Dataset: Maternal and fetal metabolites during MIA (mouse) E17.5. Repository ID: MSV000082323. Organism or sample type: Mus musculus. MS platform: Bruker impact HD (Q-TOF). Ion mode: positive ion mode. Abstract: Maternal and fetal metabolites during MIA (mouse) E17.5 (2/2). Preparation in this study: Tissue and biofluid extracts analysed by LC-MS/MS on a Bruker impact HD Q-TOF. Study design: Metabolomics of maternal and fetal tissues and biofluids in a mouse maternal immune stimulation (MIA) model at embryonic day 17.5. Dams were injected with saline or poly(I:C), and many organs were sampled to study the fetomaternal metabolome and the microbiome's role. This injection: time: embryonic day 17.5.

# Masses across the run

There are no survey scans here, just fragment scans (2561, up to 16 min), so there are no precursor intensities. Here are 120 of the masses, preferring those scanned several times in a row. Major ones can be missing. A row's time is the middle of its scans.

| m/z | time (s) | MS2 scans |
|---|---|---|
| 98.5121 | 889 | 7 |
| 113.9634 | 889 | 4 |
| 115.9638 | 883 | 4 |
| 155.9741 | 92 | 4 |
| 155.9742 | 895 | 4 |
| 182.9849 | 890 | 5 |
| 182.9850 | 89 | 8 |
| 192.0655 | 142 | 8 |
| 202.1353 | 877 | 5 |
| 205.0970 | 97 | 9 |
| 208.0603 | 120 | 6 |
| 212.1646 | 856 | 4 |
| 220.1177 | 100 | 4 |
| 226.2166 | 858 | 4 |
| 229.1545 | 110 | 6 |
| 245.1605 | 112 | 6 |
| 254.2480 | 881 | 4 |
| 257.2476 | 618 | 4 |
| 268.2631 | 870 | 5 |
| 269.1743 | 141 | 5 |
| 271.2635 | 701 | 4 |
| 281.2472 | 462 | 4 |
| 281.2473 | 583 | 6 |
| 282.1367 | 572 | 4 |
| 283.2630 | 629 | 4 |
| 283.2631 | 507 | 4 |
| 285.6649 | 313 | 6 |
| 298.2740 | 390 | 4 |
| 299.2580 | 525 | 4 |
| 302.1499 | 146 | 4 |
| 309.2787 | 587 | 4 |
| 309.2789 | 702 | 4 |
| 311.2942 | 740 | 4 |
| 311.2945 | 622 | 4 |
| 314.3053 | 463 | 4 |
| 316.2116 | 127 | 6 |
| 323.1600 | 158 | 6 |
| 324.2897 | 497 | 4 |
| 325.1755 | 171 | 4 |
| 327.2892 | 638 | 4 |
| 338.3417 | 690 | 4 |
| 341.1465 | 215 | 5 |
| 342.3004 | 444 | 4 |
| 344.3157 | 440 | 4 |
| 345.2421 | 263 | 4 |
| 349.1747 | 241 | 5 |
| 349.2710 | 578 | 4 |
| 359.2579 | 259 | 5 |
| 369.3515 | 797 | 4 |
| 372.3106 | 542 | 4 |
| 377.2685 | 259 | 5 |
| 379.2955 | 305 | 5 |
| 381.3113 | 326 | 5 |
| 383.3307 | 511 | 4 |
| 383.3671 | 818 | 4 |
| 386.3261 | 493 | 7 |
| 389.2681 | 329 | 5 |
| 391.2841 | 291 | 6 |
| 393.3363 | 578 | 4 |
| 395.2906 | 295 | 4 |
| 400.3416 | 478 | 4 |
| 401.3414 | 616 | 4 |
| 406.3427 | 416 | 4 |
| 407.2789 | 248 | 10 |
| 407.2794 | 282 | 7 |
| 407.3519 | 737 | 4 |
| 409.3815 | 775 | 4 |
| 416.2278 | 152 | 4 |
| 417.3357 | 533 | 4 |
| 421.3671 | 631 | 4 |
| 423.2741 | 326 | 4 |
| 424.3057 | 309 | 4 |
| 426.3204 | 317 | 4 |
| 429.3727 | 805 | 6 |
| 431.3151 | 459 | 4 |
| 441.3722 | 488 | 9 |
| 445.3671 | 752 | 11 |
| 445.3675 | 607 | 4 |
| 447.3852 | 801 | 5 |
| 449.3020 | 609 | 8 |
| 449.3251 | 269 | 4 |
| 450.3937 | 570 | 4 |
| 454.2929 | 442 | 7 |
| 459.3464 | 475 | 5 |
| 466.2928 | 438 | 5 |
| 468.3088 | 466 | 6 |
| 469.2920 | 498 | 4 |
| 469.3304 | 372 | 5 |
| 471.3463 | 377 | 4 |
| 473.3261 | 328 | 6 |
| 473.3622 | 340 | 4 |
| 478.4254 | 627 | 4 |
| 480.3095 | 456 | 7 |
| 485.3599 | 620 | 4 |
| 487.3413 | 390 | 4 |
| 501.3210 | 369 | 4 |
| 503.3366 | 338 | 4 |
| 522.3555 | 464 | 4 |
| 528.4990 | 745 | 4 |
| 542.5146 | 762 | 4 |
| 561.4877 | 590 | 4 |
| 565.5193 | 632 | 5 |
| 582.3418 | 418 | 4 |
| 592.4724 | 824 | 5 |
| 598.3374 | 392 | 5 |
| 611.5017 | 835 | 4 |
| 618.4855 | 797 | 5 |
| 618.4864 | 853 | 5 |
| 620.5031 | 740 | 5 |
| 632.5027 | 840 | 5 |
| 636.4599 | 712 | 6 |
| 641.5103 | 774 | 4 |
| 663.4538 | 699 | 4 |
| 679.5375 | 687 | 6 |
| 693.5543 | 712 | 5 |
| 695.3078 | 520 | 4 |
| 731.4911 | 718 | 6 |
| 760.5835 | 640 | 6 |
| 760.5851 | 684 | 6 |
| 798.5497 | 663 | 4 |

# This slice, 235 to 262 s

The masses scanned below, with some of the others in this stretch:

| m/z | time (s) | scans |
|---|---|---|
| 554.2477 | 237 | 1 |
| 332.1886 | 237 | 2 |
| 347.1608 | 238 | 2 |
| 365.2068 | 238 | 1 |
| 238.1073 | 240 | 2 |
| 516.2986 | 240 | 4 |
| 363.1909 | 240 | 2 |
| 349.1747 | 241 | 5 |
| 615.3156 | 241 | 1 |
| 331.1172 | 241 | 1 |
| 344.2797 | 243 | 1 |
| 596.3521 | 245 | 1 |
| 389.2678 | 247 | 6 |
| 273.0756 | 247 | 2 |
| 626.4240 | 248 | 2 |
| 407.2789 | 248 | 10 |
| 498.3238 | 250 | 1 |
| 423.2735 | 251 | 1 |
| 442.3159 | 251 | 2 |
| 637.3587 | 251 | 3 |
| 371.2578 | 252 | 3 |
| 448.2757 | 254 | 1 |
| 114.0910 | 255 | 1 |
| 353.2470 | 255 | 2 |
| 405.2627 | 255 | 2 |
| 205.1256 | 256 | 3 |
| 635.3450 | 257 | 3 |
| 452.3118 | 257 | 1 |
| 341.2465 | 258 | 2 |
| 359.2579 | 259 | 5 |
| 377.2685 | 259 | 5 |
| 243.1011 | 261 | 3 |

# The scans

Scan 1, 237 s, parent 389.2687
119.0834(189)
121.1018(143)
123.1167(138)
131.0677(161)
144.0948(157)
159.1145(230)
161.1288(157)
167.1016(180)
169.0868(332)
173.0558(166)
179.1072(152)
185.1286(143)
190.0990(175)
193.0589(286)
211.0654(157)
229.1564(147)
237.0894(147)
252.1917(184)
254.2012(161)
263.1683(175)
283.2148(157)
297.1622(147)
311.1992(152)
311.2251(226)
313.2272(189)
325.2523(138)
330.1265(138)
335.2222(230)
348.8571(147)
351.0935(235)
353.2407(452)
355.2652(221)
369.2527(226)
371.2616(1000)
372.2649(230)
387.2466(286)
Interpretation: Tentative composition C24H37O4+. Some main peaks are unassigned, so the spectrum may be mixed.

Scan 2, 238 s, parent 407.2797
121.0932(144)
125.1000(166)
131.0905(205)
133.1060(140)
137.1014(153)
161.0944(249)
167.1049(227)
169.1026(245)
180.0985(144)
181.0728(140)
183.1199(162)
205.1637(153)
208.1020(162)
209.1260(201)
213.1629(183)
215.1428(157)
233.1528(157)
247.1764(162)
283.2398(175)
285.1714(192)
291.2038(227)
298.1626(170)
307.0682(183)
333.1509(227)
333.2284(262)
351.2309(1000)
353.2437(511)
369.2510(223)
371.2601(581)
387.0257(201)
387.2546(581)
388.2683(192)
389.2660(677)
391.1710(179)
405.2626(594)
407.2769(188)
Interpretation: Tentative composition C24H39O5+.

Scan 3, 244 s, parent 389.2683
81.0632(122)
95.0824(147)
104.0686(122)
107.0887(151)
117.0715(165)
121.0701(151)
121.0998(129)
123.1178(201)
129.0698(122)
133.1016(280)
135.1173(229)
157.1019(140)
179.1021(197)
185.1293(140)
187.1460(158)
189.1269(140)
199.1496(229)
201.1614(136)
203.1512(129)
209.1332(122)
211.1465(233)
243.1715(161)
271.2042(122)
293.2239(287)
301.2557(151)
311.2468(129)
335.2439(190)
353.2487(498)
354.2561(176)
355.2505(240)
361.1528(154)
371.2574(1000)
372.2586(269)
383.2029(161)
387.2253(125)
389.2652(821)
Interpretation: Neutral losses: H2O to 371.2574. By mass alone: 133.1016 C10H13+, 129.0698 C10H9+. Formula: undetermined. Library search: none.

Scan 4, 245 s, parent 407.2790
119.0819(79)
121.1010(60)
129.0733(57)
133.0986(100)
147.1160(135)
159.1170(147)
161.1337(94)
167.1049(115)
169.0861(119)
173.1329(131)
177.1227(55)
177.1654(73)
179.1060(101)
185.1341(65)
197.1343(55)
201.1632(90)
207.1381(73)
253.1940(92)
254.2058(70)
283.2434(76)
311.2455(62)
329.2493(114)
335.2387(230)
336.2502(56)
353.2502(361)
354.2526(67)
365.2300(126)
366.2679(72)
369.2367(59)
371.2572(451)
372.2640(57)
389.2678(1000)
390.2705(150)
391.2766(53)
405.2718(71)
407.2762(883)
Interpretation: Neutral losses: H2O to 389.2678, 2 H2O to 371.2572. By mass alone: 173.1329 C13H17+, 169.0861 C9H13O3+, 159.1170 C12H15+, 121.1010 C9H13+, 119.0819 C4H11N2O2+. Formula: undetermined. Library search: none.

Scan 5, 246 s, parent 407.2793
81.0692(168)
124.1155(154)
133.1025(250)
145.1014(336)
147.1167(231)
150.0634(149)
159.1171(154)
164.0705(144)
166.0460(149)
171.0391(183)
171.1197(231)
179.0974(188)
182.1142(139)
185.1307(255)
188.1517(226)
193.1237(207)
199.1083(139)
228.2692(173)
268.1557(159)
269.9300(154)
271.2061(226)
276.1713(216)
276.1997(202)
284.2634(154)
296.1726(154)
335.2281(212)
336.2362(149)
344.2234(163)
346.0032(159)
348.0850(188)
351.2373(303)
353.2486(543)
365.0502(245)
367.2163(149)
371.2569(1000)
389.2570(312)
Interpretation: Likely formula C24H38O5 ([M+H]+, ion C24H39O5+).

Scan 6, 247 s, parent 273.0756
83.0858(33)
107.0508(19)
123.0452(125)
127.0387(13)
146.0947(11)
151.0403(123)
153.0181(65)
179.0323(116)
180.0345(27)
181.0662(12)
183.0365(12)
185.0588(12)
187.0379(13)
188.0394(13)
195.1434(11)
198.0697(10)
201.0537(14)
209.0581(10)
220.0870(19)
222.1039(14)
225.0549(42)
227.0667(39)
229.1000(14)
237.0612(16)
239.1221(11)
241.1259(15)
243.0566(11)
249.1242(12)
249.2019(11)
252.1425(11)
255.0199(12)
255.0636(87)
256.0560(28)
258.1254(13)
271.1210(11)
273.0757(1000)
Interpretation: Likely formula C15H12O5 ([M+H]+, ion C15H13O5+).

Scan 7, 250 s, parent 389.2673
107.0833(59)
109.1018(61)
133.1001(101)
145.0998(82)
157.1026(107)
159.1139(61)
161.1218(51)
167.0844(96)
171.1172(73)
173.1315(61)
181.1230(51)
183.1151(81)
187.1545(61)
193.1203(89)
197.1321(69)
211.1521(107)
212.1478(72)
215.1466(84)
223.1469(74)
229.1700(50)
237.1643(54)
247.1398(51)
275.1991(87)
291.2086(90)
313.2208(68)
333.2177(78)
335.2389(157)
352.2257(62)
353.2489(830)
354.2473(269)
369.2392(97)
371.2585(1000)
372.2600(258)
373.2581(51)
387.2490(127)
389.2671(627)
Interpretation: Comes out with scan 5, and the two masses fit one molecule, C24H38O5, as [M+H]+ there and [M+H-H2O]+ here. The ion is then C24H37O4+.

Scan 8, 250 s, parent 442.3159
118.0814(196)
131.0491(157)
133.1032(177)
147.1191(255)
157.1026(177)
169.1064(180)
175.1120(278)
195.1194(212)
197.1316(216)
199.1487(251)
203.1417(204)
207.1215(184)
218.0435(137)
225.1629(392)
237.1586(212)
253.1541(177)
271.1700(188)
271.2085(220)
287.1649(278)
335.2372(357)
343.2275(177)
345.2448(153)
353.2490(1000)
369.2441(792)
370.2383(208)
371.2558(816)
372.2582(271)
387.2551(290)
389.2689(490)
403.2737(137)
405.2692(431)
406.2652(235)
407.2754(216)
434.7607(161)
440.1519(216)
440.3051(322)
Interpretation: Tentative composition C24H44NO6+.

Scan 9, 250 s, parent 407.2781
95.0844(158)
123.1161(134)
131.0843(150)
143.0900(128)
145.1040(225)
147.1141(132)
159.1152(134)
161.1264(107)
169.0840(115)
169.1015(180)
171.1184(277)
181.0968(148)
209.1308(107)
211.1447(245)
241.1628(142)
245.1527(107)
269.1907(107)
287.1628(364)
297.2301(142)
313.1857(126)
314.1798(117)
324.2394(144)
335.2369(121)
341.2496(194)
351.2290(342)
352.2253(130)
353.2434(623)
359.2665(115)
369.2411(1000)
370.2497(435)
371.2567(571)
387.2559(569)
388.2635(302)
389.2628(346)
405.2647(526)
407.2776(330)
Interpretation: Tentative composition C24H39O5+.

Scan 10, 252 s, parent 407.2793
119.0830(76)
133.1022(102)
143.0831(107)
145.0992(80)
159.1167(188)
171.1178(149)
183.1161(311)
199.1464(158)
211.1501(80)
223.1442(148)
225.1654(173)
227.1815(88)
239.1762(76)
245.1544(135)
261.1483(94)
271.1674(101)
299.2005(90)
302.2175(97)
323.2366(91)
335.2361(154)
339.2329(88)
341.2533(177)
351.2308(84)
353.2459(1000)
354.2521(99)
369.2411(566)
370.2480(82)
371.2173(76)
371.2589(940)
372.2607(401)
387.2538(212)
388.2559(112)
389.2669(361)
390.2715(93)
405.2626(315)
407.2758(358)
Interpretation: Tentatively 3-Dehydrocholic acid, CC(CCC(=O)O)C1CCC2C3C(O)CC4CC(=O)CCC4(C)C3CC(O)C12C or a related isomer (C24H38O5, [M+H]+). Likely class: Steroids and steroid derivatives.
Chance of each structure for C24H38O5 [M+H]+:
- 12% 3-Dehydrocholic acid, CC(CCC(=O)O)C1CCC2C3C(O)CC4CC(=O)CCC4(C)C3CC(O)C12C
- 88% none of these
Peaks:
- 159.1167 C12H15+
- 183.1161 C14H15+
- 261.1483 C16H21O3+ (loss of C8H18O2)
- 323.2366 C23H31O+
- 335.2361 C24H31O+
- 353.2459 C24H33O2+ (loss of 3 H2O)
- 371.2589 C24H35O3+ (loss of 2 H2O)
- 389.2669 C24H37O4+ (loss of H2O)
- 407.2758 precursor

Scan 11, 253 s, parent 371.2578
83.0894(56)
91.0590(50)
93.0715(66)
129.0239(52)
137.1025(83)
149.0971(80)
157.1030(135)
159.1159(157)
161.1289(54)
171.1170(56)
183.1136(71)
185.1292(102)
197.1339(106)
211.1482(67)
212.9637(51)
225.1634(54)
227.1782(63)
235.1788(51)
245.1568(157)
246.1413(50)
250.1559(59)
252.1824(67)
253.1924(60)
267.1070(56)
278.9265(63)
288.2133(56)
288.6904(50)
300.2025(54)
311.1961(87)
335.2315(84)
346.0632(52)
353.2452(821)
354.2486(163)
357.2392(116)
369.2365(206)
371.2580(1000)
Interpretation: Comes out with scan 10, and the two masses fit one molecule, C24H38O5, as [M+H]+ there and [M+H-2H2O]+ here. So this ion is probably C24H35O3+.

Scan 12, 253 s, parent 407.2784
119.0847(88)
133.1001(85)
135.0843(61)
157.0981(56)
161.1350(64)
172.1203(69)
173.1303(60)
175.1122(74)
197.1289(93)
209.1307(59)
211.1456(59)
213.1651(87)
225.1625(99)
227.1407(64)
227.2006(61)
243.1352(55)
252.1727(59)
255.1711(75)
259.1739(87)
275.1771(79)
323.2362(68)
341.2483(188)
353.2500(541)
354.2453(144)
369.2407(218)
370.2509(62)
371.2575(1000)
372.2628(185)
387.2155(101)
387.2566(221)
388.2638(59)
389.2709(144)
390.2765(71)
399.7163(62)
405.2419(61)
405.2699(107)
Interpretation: Likely formula C24H38O5 ([M+H]+, ion C24H39O5+).

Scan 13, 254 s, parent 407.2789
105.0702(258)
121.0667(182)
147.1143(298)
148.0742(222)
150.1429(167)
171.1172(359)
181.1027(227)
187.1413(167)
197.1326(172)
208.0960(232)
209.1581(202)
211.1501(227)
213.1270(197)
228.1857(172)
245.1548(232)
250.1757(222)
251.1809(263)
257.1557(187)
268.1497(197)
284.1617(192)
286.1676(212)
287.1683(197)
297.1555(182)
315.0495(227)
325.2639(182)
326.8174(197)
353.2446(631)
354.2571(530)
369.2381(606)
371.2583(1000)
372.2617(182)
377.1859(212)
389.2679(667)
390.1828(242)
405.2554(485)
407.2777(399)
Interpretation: Likely formula C24H38O5 ([M+H]+, ion C24H39O5+).

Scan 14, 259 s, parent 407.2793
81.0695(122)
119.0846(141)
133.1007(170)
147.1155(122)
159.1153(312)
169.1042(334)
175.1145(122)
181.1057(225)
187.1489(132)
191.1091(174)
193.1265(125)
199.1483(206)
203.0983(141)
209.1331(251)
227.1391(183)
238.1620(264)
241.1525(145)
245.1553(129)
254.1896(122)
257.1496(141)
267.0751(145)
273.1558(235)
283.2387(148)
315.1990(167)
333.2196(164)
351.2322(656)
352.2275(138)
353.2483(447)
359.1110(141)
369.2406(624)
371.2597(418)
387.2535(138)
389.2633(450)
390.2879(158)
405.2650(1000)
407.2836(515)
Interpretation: Neutral losses: 3 H2O to 353.2483. By mass alone: 133.1007 C10H13+, 81.0695 C6H9+. Formula: undetermined. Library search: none.

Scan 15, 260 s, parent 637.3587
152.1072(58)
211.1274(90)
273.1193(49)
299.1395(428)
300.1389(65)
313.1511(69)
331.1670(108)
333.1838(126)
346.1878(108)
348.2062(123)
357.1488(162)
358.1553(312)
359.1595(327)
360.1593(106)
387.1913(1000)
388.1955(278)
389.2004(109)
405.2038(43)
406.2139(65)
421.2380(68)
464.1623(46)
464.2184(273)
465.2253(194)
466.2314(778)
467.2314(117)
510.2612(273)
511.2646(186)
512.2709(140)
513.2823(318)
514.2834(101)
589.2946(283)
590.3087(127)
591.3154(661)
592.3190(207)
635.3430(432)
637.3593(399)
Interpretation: Neutral losses: C2H6O to 591.3154. By mass alone: 152.1072 C9H14NO+. Formula: undetermined. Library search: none.

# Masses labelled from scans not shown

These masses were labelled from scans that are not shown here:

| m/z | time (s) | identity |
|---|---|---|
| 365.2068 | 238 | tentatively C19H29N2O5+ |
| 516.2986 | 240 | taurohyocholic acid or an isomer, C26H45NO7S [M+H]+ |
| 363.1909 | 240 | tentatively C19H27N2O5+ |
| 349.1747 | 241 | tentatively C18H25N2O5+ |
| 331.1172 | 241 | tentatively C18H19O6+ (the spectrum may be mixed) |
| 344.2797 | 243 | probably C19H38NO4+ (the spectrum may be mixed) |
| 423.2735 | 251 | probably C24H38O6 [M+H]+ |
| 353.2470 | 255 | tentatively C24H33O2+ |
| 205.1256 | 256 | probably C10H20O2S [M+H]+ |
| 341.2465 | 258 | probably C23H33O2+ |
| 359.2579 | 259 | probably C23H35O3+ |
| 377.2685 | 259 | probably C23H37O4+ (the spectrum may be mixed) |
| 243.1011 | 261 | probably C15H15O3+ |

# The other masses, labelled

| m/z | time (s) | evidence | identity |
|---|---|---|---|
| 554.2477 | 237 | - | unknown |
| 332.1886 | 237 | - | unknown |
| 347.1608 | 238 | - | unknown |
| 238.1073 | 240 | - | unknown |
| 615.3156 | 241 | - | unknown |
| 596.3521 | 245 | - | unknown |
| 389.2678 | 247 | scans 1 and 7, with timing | probably [M+H-H2O]+ of the molecule that gives 407.2789 (tentatively 3-Dehydrocholic acid or an isomer) |
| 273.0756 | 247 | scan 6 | probably C15H12O5 [M+H]+ |
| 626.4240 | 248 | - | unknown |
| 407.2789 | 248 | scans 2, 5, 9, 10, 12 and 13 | tentatively 3-Dehydrocholic acid or an isomer, C24H38O5 [M+H]+ |
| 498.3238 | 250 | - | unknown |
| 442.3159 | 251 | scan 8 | tentatively C24H44NO6+ |
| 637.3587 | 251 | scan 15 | unknown |
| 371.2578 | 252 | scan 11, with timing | probably [M+H-2H2O]+ of the molecule that gives 407.2789 (tentatively 3-Dehydrocholic acid or an isomer) |
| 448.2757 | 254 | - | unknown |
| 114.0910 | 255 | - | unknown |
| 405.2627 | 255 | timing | probably [M+H-H2O]+ of the molecule that gives 423.2735 (C24H38O6) |
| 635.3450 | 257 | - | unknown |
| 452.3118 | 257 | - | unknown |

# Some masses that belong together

- At 248 s, 3 masses probably come from one molecule, tentatively 3-Dehydrocholic acid or an isomer (C24H38O5): 407.2789 [M+H]+, 389.2678 [M+H-H2O]+ and 371.2578 [M+H-2H2O]+.
- At 251 s, 2 masses probably come from one molecule, C24H38O6: 423.2735 [M+H]+ and 405.2627 [M+H-H2O]+.